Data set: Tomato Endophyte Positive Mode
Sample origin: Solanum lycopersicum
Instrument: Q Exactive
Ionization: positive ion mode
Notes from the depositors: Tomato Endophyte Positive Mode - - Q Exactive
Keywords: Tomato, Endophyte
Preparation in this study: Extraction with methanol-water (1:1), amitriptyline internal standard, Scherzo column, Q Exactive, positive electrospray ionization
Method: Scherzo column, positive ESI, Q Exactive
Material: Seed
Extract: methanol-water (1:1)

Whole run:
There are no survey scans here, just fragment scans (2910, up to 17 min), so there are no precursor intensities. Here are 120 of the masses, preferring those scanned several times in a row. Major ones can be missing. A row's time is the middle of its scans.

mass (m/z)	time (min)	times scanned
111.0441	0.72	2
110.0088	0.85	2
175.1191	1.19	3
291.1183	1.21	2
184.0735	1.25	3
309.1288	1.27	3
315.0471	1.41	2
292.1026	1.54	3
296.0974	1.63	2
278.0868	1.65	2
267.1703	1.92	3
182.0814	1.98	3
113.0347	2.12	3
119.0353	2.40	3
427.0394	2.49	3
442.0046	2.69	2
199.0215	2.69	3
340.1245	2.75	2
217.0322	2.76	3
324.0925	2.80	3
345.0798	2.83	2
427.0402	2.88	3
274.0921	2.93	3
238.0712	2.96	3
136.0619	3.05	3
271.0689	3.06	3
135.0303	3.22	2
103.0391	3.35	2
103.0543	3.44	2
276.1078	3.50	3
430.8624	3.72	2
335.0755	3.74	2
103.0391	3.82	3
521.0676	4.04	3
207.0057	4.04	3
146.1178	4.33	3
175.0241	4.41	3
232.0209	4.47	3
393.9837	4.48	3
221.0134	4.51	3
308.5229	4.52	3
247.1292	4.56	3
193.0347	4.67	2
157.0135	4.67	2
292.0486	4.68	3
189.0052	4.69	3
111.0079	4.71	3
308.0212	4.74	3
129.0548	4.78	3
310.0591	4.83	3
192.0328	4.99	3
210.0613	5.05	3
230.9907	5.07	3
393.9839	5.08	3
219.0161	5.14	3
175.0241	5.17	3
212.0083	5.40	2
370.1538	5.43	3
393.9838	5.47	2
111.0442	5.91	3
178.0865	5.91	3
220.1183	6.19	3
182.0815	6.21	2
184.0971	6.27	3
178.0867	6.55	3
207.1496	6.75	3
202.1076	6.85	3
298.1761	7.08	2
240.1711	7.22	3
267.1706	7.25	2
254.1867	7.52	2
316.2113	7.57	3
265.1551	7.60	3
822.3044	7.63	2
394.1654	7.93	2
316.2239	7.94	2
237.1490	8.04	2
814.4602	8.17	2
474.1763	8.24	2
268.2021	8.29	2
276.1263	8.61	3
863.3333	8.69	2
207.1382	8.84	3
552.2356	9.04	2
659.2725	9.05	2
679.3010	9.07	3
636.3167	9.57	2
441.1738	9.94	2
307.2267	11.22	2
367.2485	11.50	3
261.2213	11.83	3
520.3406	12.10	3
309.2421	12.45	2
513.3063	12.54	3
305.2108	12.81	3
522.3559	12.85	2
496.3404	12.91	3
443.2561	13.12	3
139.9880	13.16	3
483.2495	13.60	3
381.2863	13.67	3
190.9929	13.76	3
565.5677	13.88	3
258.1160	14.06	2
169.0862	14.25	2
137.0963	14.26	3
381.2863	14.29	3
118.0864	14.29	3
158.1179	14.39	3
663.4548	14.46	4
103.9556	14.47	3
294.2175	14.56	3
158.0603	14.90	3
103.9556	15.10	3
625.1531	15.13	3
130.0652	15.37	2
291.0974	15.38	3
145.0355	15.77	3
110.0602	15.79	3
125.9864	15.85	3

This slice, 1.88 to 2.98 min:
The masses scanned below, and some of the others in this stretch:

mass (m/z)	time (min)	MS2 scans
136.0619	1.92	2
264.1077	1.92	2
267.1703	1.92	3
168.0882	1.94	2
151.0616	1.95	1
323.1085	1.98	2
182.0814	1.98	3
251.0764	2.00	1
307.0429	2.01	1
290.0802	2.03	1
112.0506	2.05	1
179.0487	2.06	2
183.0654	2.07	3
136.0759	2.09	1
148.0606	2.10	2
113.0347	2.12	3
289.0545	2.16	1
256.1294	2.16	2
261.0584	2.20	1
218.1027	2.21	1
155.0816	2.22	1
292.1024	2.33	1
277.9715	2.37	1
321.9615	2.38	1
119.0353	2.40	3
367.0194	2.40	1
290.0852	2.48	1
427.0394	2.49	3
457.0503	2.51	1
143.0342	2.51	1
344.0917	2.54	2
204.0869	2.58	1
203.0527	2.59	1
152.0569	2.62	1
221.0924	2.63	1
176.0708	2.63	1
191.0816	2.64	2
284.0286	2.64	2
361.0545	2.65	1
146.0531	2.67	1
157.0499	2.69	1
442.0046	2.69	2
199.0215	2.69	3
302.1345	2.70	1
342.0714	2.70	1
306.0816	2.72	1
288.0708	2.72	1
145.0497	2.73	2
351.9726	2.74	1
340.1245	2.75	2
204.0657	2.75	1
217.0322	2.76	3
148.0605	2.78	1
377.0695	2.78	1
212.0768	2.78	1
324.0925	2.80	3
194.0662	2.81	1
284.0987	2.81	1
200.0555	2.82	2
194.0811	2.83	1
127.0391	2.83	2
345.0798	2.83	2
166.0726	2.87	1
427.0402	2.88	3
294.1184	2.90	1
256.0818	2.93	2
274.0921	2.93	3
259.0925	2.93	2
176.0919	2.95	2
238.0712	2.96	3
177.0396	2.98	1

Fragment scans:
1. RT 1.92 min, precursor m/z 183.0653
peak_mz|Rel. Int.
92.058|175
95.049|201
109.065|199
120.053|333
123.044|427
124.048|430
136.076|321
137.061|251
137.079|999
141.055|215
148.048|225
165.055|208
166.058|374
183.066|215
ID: C9H11O4+; most likely C9H10O4 as [M+H]+. No structure assigned. Some main peaks are unassigned, so the spectrum may be mixed.

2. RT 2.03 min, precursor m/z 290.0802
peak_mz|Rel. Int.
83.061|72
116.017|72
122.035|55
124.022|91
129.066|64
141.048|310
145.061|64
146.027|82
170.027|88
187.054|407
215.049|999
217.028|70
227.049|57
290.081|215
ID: C10H16N3O5S+; most likely C10H15N3O5S as [M+H]+. No structure assigned. Estimated probability 0.89. Likely class: Carboxylic acids and derivatives.
Annotated peaks:
  290.081 = C10H16N3O5S+ (precursor)
  227.049 = C9H11N2O3S+ loss of CH5NO2
  217.028 = C7H9N2O4S+ loss of C3H7NO
  215.049 = C8H11N2O3S+ loss of C2H5NO2
  187.054 = C7H11N2O2S+
  170.027 = C7H8NO2S+
  146.027 = C5H8NO2S+
  145.061 = C5H9N2O3+
  141.048 = C6H9N2S+
  129.066 = C5H9N2O2+
  124.022 = C6H6NS+
  122.035 = C5H4N3O+
  116.017 = C4H6NOS+
  83.061 = C4H7N2+
Chance of each structure for C10H15N3O5S [M+H]+:
  NC(CCC1=NC(C(=O)NCC(=O)O)CS1)C(=O)O (16%)
  O=C(O)CNC(=O)C1CSC2(CCC(C(=O)O)N2)N1 (9%)
  O=C(O)CNC(=O)C(CS)NC1=NC(C(=O)O)CC1 (3%)
  none of these (72%)

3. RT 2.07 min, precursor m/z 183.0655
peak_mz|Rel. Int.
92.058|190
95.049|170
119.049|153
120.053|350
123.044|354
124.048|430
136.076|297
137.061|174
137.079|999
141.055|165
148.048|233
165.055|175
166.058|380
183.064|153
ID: C9H11O4+; most likely C9H10O4 as [M+H]+. No structure assigned. Some main peaks are unassigned, so the spectrum may be mixed.

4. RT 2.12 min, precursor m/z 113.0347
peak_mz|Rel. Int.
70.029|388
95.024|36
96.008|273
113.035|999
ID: Likely Uracil, O=c1cc[nH]c(=O)[nH]1 (C4H4N2O2, [M+H]+). Estimated probability 0.79. Likely class: Diazines.
Annotated peaks:
  113.035 = C4H5N2O2+ (precursor)
  96.008 = C4H2NO2+ loss of NH3
  95.024 = C4H3N2O+ loss of H2O
  70.029 = C3H4NO+ loss of HNCO
Chance of each structure for C4H4N2O2 [M+H]+:
  Uracil, O=c1cc[nH]c(=O)[nH]1 (79%)
  none of these (21%)

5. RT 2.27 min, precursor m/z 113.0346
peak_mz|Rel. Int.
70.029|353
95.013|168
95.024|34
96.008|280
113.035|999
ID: Likely Uracil, O=c1cc[nH]c(=O)[nH]1 (C4H4N2O2, [M+H]+). Estimated probability 0.78. Likely class: Diazines.
Annotated peaks:
  113.035 = C4H5N2O2+ (precursor)
  96.008 = C4H2NO2+ loss of NH3
  95.024 = C4H3N2O+ loss of H2O
  70.029 = C3H4NO+ loss of HNCO
Chance of each structure for C4H4N2O2 [M+H]+:
  Uracil, O=c1cc[nH]c(=O)[nH]1 (78%)
  none of these (22%)

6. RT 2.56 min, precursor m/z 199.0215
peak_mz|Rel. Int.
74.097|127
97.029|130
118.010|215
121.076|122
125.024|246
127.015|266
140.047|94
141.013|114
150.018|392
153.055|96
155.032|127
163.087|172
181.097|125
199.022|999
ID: Tentative composition C6H8NaO6+. This scan alone may not settle the call.

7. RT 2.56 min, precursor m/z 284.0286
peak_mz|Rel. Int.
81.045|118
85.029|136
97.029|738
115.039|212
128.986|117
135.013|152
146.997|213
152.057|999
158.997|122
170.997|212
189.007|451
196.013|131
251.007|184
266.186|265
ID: By mass alone: 97.029 C5H5O2+, 81.045 C4H5N2+.

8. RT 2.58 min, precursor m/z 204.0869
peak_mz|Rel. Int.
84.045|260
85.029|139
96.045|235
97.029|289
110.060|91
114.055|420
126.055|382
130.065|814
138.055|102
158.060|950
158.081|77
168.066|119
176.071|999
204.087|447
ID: The ion is C8H14NO5+. Some main peaks are unassigned, so the spectrum may be mixed.

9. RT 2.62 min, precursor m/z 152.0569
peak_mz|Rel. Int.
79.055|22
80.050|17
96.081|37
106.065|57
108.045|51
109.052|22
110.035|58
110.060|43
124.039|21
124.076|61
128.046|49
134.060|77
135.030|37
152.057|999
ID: The ion is C5H6N5O+.

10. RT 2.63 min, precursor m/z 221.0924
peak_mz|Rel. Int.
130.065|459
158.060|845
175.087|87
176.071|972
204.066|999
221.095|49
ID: Tentatively Oxindolylalanine, NC(CC1C(=O)Nc2ccccc21)C(=O)O (C11H12N2O3, [M+H]+). Estimated probability 0.60.
Annotated peaks:
  221.095 = C11H13N2O3+ (precursor)
  204.066 = C11H10NO3+ loss of NH3
  176.071 = C10H10NO2+ loss of CH3NO
  175.087 = C10H11N2O+ loss of CH2O2
  158.060 = C10H8NO+ loss of CH5NO2
  130.065 = C9H8N+ loss of C2H5NO3
Chance of each structure for C11H12N2O3 [M+H]+:
  Oxindolylalanine, NC(CC1C(=O)Nc2ccccc21)C(=O)O (60%)
  2-amino-3-(5-hydroxy-1H-indol-4-yl)propanoic acid, NC(Cc1c(O)ccc2[nH]ccc12)C(=O)O (4%)
  3-(4-oxo-2,3-dihydro-1H-quinazolin-2-yl)propanoic acid, O=C(O)CCC1NC(=O)c2ccccc2N1 (3%)
  none of these (33%)

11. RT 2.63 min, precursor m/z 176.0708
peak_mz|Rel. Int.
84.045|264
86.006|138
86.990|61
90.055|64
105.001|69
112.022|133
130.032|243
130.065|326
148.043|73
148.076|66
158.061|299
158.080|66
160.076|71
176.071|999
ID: C10H10NO2+; most likely C10H9NO2 as [M+H]+. No structure assigned.

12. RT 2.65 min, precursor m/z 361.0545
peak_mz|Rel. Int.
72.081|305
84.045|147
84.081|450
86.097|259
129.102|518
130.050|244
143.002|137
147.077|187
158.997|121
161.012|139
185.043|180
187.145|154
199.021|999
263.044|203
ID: By mass alone: 147.077 C5H11N2O3+, 130.050 C5H8NO3+, 129.102 C6H13N2O+, 86.097 C5H12N+, 84.081 C5H10N+, 84.045 C4H6NO+, 72.081 C4H10N+.

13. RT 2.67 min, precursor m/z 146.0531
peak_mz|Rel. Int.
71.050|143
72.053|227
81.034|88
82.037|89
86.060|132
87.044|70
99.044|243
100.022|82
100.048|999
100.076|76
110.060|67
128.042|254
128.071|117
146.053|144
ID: The ion is C6H9O4+. What was isolated is the M+1 isotope of that ion.

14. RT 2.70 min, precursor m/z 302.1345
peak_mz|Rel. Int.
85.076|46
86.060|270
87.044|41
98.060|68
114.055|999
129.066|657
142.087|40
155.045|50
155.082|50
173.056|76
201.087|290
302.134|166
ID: Formula candidates: C12H20N3O6+, score 0.65. The first would be C12H19N3O6 as [M+H]+. Assuming C12H20N3O6+: fragments: 201.087 C8H13N2O4+, 173.056 C6H9N2O4+, 155.082 C7H11N2O2+, 155.045 C6H7N2O3+, 142.087 C7H12NO2+, 129.066 C5H9N2O2+, 114.055 C5H8NO2+, 98.060 C5H8NO+, 87.044 C4H7O2+, 86.060 C4H8NO+, 85.076 C4H9N2+.

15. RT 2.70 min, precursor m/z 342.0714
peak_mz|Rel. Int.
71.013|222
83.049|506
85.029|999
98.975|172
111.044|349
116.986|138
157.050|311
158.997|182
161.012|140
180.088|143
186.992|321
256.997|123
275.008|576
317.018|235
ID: By mass alone: 111.044 C6H7O2+, 85.029 C4H5O2+, 83.049 C5H7O+, 71.013 C3H3O2+.

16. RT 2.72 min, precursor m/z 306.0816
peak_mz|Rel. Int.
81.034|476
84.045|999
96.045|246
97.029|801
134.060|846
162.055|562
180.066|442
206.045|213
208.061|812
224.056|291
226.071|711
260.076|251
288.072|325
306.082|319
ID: Reads as calcium adduct ion (CaC5H20N3O9+). Estimated probability 0.52.

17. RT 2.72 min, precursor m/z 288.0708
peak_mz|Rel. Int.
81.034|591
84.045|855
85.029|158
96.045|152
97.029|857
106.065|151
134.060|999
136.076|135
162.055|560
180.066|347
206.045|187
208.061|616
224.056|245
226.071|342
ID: Tentative composition C11H14NO8+. This scan alone may not settle the call. Estimated probability 0.82.
Annotated peaks:
  226.071 = C10H12NO5+ loss of CH2O3
  224.056 = C10H10NO5+ loss of CH2O2 + H2O
  208.061 = C10H10NO4+ loss of CH4O4
  206.045 = C10H8NO4+
  180.066 = C9H10NO3+
  162.055 = C9H8NO2+
  136.076 = C8H10NO+
  134.060 = C8H8NO+
  106.065 = C7H8N+
  97.029 = C5H5O2+
  96.045 = C5H6NO+
  85.029 = C4H5O2+
  84.045 = C4H6NO+
  81.034 = C5H5O+

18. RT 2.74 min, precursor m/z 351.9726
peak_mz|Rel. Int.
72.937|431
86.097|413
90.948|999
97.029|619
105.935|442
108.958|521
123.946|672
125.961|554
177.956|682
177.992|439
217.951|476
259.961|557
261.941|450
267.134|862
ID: Likely inorganic or metal-containing ion. Estimated probability 0.80.

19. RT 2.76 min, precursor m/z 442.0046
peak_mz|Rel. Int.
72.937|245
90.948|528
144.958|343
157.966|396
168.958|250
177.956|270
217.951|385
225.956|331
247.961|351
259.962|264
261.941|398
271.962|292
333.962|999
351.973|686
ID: Likely inorganic or metal-containing ion. Estimated probability 0.80.

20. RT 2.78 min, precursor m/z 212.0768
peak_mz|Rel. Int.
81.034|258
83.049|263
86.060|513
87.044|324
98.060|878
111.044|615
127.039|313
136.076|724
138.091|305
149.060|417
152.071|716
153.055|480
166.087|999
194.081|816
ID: Tentative composition C6H14NO7+. Another ion of the same compound would help confirm this. Some main peaks are unassigned, so the spectrum may be mixed.

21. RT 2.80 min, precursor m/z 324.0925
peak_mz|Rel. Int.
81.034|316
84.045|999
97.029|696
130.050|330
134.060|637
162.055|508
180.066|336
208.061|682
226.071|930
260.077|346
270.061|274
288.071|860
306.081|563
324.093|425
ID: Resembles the [M+H]+ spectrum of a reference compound (O=CC(NC(CCC(=O)O)C(=O)O)C(O)C(O)C(O)CO, m/z 310.1133); the precursor differs by +O -H2. 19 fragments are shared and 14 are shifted. That gives C11H17NO10 ([M+H]+). The link is tentative.
Annotated peaks:
  324.093 = C11H18NO10+ (precursor)
  306.081 = C11H16NO9+ loss of H2O
  288.071 = C11H14NO8+ loss of 2 H2O
  270.061 = C11H12NO7+ loss of 3 H2O
  260.077 = C10H14NO7+ loss of CH2O2 + H2O
  226.071 = C10H12NO5+
  208.061 = C10H10NO4+
  180.066 = C9H10NO3+
  130.050 = C5H8NO3+
  97.029 = C5H5O2+
  84.045 = C4H6NO+

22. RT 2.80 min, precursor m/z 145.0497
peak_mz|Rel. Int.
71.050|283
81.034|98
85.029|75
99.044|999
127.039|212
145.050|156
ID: The ion is C6H9O4+. Estimated probability 1.00.
Annotated peaks:
  145.050 = C6H9O4+ (precursor)
  127.039 = C6H7O3+ loss of H2O
  99.044 = C5H7O2+ loss of CH2O2
  85.029 = C4H5O2+ loss of C2H4O2
  81.034 = C5H5O+ loss of CH2O2 + H2O
  71.050 = C4H7O+ loss of C2H2O3

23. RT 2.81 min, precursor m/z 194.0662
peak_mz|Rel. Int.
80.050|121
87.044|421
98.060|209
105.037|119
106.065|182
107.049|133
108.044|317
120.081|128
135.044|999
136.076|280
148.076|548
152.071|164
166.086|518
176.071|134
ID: Tentative composition C6H12NO6+. Another ion of the same compound would help confirm this. Some main peaks are unassigned, so the spectrum may be mixed.

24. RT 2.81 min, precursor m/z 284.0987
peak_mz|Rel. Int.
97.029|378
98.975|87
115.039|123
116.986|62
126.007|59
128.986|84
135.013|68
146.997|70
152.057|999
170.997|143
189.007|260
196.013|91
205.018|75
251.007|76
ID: C10H14N5O5+; most likely C10H13N5O5 as [M+H]+. No structure assigned. Estimated probability 0.73.
Annotated peaks:
  152.057 = C5H6N5O+
  115.039 = C5H7O3+
  97.029 = C5H5O2+

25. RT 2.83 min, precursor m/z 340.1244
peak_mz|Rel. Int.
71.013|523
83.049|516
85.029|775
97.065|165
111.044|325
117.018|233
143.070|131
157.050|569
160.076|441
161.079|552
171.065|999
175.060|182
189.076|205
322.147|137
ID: Tentative composition C12H22NO10+. Estimated probability 0.76.
Annotated peaks:
  189.076 = C8H13O5+
  175.060 = C7H11O5+
  171.065 = C8H11O4+
  160.076 = C10H10NO+
  157.050 = C7H9O4+
  143.070 = C7H11O3+
  117.018 = C4H5O4+
  111.044 = C6H7O2+
  97.065 = C6H9O+
  85.029 = C4H5O2+
  83.049 = C5H7O+
  71.013 = C3H3O2+

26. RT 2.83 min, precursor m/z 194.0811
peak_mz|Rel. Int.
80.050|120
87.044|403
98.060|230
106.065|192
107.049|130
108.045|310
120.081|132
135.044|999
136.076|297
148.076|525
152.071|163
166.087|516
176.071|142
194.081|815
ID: The ion is C10H12NO3+. Estimated probability 0.99.
Annotated peaks:
  194.081 = C10H12NO3+ (precursor)
  176.071 = C10H10NO2+ loss of H2O
  166.087 = C9H12NO2+ loss of CO
  152.071 = C8H10NO2+ loss of C2H2O
  148.076 = C9H10NO+ loss of CH2O2
  136.076 = C8H10NO+ loss of C2H2O2
  135.044 = C8H7O2+ loss of C2H5NO
  120.081 = C8H10N+ loss of C2H2O3
  108.045 = C6H6NO+ loss of C4H6O2
  107.049 = C7H7O+ loss of C3H5NO2
  106.065 = C7H8N+ loss of C3H4O3
  98.060 = C5H8NO+ loss of C5H4O2
  87.044 = C4H7O2+
  80.050 = C5H6N+

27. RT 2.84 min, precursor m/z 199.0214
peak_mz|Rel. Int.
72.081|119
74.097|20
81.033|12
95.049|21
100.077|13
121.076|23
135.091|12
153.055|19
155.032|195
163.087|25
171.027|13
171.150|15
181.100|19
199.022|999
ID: The ion is C6H8NaO6+. Estimated probability 0.91.
Annotated peaks:
  199.022 = C6H8NaO6+ (precursor)
  171.027 = C5H8NaO5+ loss of CO
  155.032 = C5H8NaO4+ loss of CO2
  81.033 = C5H5O+
Chance of each structure for C6H8O6 [M+Na]+:
  Ascorbic acid, O=C1OC(C(O)CO)C(O)=C1O (11%)
  1,1,1-propanetricarboxylic acid, CCC(C(=O)O)(C(=O)O)C(=O)O (3%)
  O=C1OC2COC(O)C(O)C2O1 (in silico) (3%)
  none of these (83%)

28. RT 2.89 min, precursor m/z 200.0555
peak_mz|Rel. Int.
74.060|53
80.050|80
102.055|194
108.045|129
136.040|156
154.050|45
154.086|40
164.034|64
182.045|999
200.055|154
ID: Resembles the [M+H]+ spectrum of 2,3,4-Trihydroxybenzoic acid (O=C(O)c1ccc(O)c(O)c1O, m/z 171.0288); the precursor differs by +CH3N. 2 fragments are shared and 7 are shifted. So [M+H]+ of C8H9NO5. The formula is firmer than the structure.
Annotated peaks:
  200.055 = C8H10NO5+ (precursor)
  182.045 = C8H8NO4+ loss of H2O
  164.034 = C8H6NO3+ loss of 2 H2O
  154.050 = C7H8NO3+ loss of CH2O2
  136.040 = C7H6NO2+ loss of CH2O2 + H2O
  108.045 = C6H6NO+ loss of C2H4O4
  80.050 = C5H6N+

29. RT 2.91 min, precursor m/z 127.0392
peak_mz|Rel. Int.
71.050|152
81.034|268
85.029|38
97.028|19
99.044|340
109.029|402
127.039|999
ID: The ion is C6H7O3+. Estimated probability 1.00.
Annotated peaks:
  127.039 = C6H7O3+ (precursor)
  109.029 = C6H5O2+ loss of H2O
  99.044 = C5H7O2+ loss of CO
  97.028 = C5H5O2+ loss of CH2O
  85.029 = C4H5O2+ loss of C2H2O
  81.034 = C5H5O+ loss of CH2O2
  71.050 = C4H7O+ loss of C2O2

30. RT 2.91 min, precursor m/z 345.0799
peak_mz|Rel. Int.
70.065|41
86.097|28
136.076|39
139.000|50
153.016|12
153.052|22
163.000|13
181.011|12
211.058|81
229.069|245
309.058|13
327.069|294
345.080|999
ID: Losses from the precursor: H2O to 327.069. By mass alone: 136.076 C8H10NO+, 86.097 C5H12N+, 70.065 C4H8N+.

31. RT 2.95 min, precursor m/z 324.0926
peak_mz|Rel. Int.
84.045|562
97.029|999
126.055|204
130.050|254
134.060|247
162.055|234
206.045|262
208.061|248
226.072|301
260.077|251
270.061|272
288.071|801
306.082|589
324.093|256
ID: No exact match. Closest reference: a known compound, O=CC(NC(CCC(=O)O)C(=O)O)C(O)C(O)C(O)CO ([M+H]+ 310.1133), shifted by +13.9793 (+O -H2). 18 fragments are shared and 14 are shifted. Ion C11H18NO10+, neutral C11H17NO10. The link is tentative.
Annotated peaks:
  324.093 = C11H18NO10+ (precursor)
  306.082 = C11H16NO9+ loss of H2O
  288.071 = C11H14NO8+ loss of 2 H2O
  270.061 = C11H12NO7+ loss of 3 H2O
  260.077 = C10H14NO7+ loss of CH2O2 + H2O
  226.072 = C10H12NO5+
  208.061 = C10H10NO4+
  206.045 = C10H8NO4+
  130.050 = C5H8NO3+
  126.055 = C6H8NO2+
  97.029 = C5H5O2+
  84.045 = C4H6NO+

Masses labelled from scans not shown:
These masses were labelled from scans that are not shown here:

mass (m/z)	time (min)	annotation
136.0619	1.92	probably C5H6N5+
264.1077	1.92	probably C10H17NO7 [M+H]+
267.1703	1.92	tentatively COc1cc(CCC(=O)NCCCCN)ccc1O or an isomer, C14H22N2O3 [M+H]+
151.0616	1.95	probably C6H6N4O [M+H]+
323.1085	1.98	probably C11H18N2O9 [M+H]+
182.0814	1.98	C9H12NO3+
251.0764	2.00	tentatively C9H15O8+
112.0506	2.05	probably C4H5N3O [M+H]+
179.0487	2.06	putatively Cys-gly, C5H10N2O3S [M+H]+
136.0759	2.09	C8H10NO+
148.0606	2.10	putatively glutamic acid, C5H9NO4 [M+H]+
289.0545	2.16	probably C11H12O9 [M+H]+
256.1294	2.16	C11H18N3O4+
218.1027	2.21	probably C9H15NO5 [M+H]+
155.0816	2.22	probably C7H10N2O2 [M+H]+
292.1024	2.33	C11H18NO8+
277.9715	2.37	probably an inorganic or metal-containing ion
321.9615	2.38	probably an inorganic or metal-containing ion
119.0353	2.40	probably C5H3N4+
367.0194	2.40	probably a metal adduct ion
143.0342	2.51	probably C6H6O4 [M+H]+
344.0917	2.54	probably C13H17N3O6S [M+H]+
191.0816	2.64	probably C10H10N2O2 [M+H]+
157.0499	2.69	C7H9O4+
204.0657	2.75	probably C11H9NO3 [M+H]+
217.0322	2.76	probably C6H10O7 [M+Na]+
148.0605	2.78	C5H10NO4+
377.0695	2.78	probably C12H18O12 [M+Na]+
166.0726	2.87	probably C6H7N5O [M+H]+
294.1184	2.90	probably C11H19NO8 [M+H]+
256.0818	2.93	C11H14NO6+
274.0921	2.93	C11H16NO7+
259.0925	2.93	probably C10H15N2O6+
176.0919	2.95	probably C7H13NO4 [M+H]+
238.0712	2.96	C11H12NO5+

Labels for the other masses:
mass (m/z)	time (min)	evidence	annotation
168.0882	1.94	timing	probably [M+NH4]+ of the molecule that gives 151.0616 (C6H6N4O)
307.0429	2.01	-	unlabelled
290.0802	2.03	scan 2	probably C10H15N3O5S [M+H]+
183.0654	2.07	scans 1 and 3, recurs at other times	probably C9H10O4 [M+H]+ (the spectrum may be mixed) (perhaps background, or a peak's tail)
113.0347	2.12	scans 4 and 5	likely Uracil, C4H4N2O2 [M+H]+
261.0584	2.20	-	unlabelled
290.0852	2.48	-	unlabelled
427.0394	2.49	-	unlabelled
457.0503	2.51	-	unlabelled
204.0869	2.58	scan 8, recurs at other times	probably C8H14NO5+ (the spectrum may be mixed) (perhaps background, or a peak's tail)
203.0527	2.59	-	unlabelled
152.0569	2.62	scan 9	probably C5H6N5O+
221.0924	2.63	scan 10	tentatively Oxindolylalanine, C11H12N2O3 [M+H]+
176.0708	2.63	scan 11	probably C10H9NO2 [M+H]+
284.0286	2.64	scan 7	unlabelled
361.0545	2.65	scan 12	unlabelled
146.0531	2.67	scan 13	perhaps an isotope peak of C6H9O4+
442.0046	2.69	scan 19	probably an inorganic or metal-containing ion
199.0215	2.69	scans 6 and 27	tentatively C6H8NaO6+
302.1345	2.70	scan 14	unlabelled
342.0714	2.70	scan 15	unlabelled
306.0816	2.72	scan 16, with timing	probably [M+H-H2O]+ of the molecule that gives 324.0925 (C11H17NO10)
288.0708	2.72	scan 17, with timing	probably [M+H-2H2O]+ of the molecule that gives 324.0925 (C11H17NO10)
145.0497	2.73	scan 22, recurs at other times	C6H9O4+ (perhaps background, or a peak's tail)
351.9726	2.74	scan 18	probably an inorganic or metal-containing ion
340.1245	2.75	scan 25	tentatively C12H22NO10+
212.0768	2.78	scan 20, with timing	probably [M+NH4]+ of the molecule that gives 217.0322 (C6H10O7)
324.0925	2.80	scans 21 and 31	probably C11H17NO10 [M+H]+
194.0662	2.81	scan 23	tentatively C6H12NO6+ (the spectrum may be mixed)
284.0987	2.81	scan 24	probably C10H13N5O5 [M+H]+
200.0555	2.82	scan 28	probably C8H9NO5 [M+H]+
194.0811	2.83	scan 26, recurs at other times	C10H12NO3+ (perhaps background, or a peak's tail)
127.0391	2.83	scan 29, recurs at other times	C6H7O3+ (perhaps background, or a peak's tail)
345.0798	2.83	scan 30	unlabelled
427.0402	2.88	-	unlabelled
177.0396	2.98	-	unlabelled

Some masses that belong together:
- At 1.95 min, 2 masses probably come from one molecule, C6H6N4O: 151.0616 [M+H]+ and 168.0882 [M+NH4]+.
- At 2.76 min, 2 masses probably come from one molecule, C6H10O7: 217.0322 [M+Na]+ and 212.0768 [M+NH4]+.
- At 2.80 min, 3 masses probably come from one molecule, C11H17NO10: 324.0925 [M+H]+, 306.0816 [M+H-H2O]+ and 288.0708 [M+H-2H2O]+.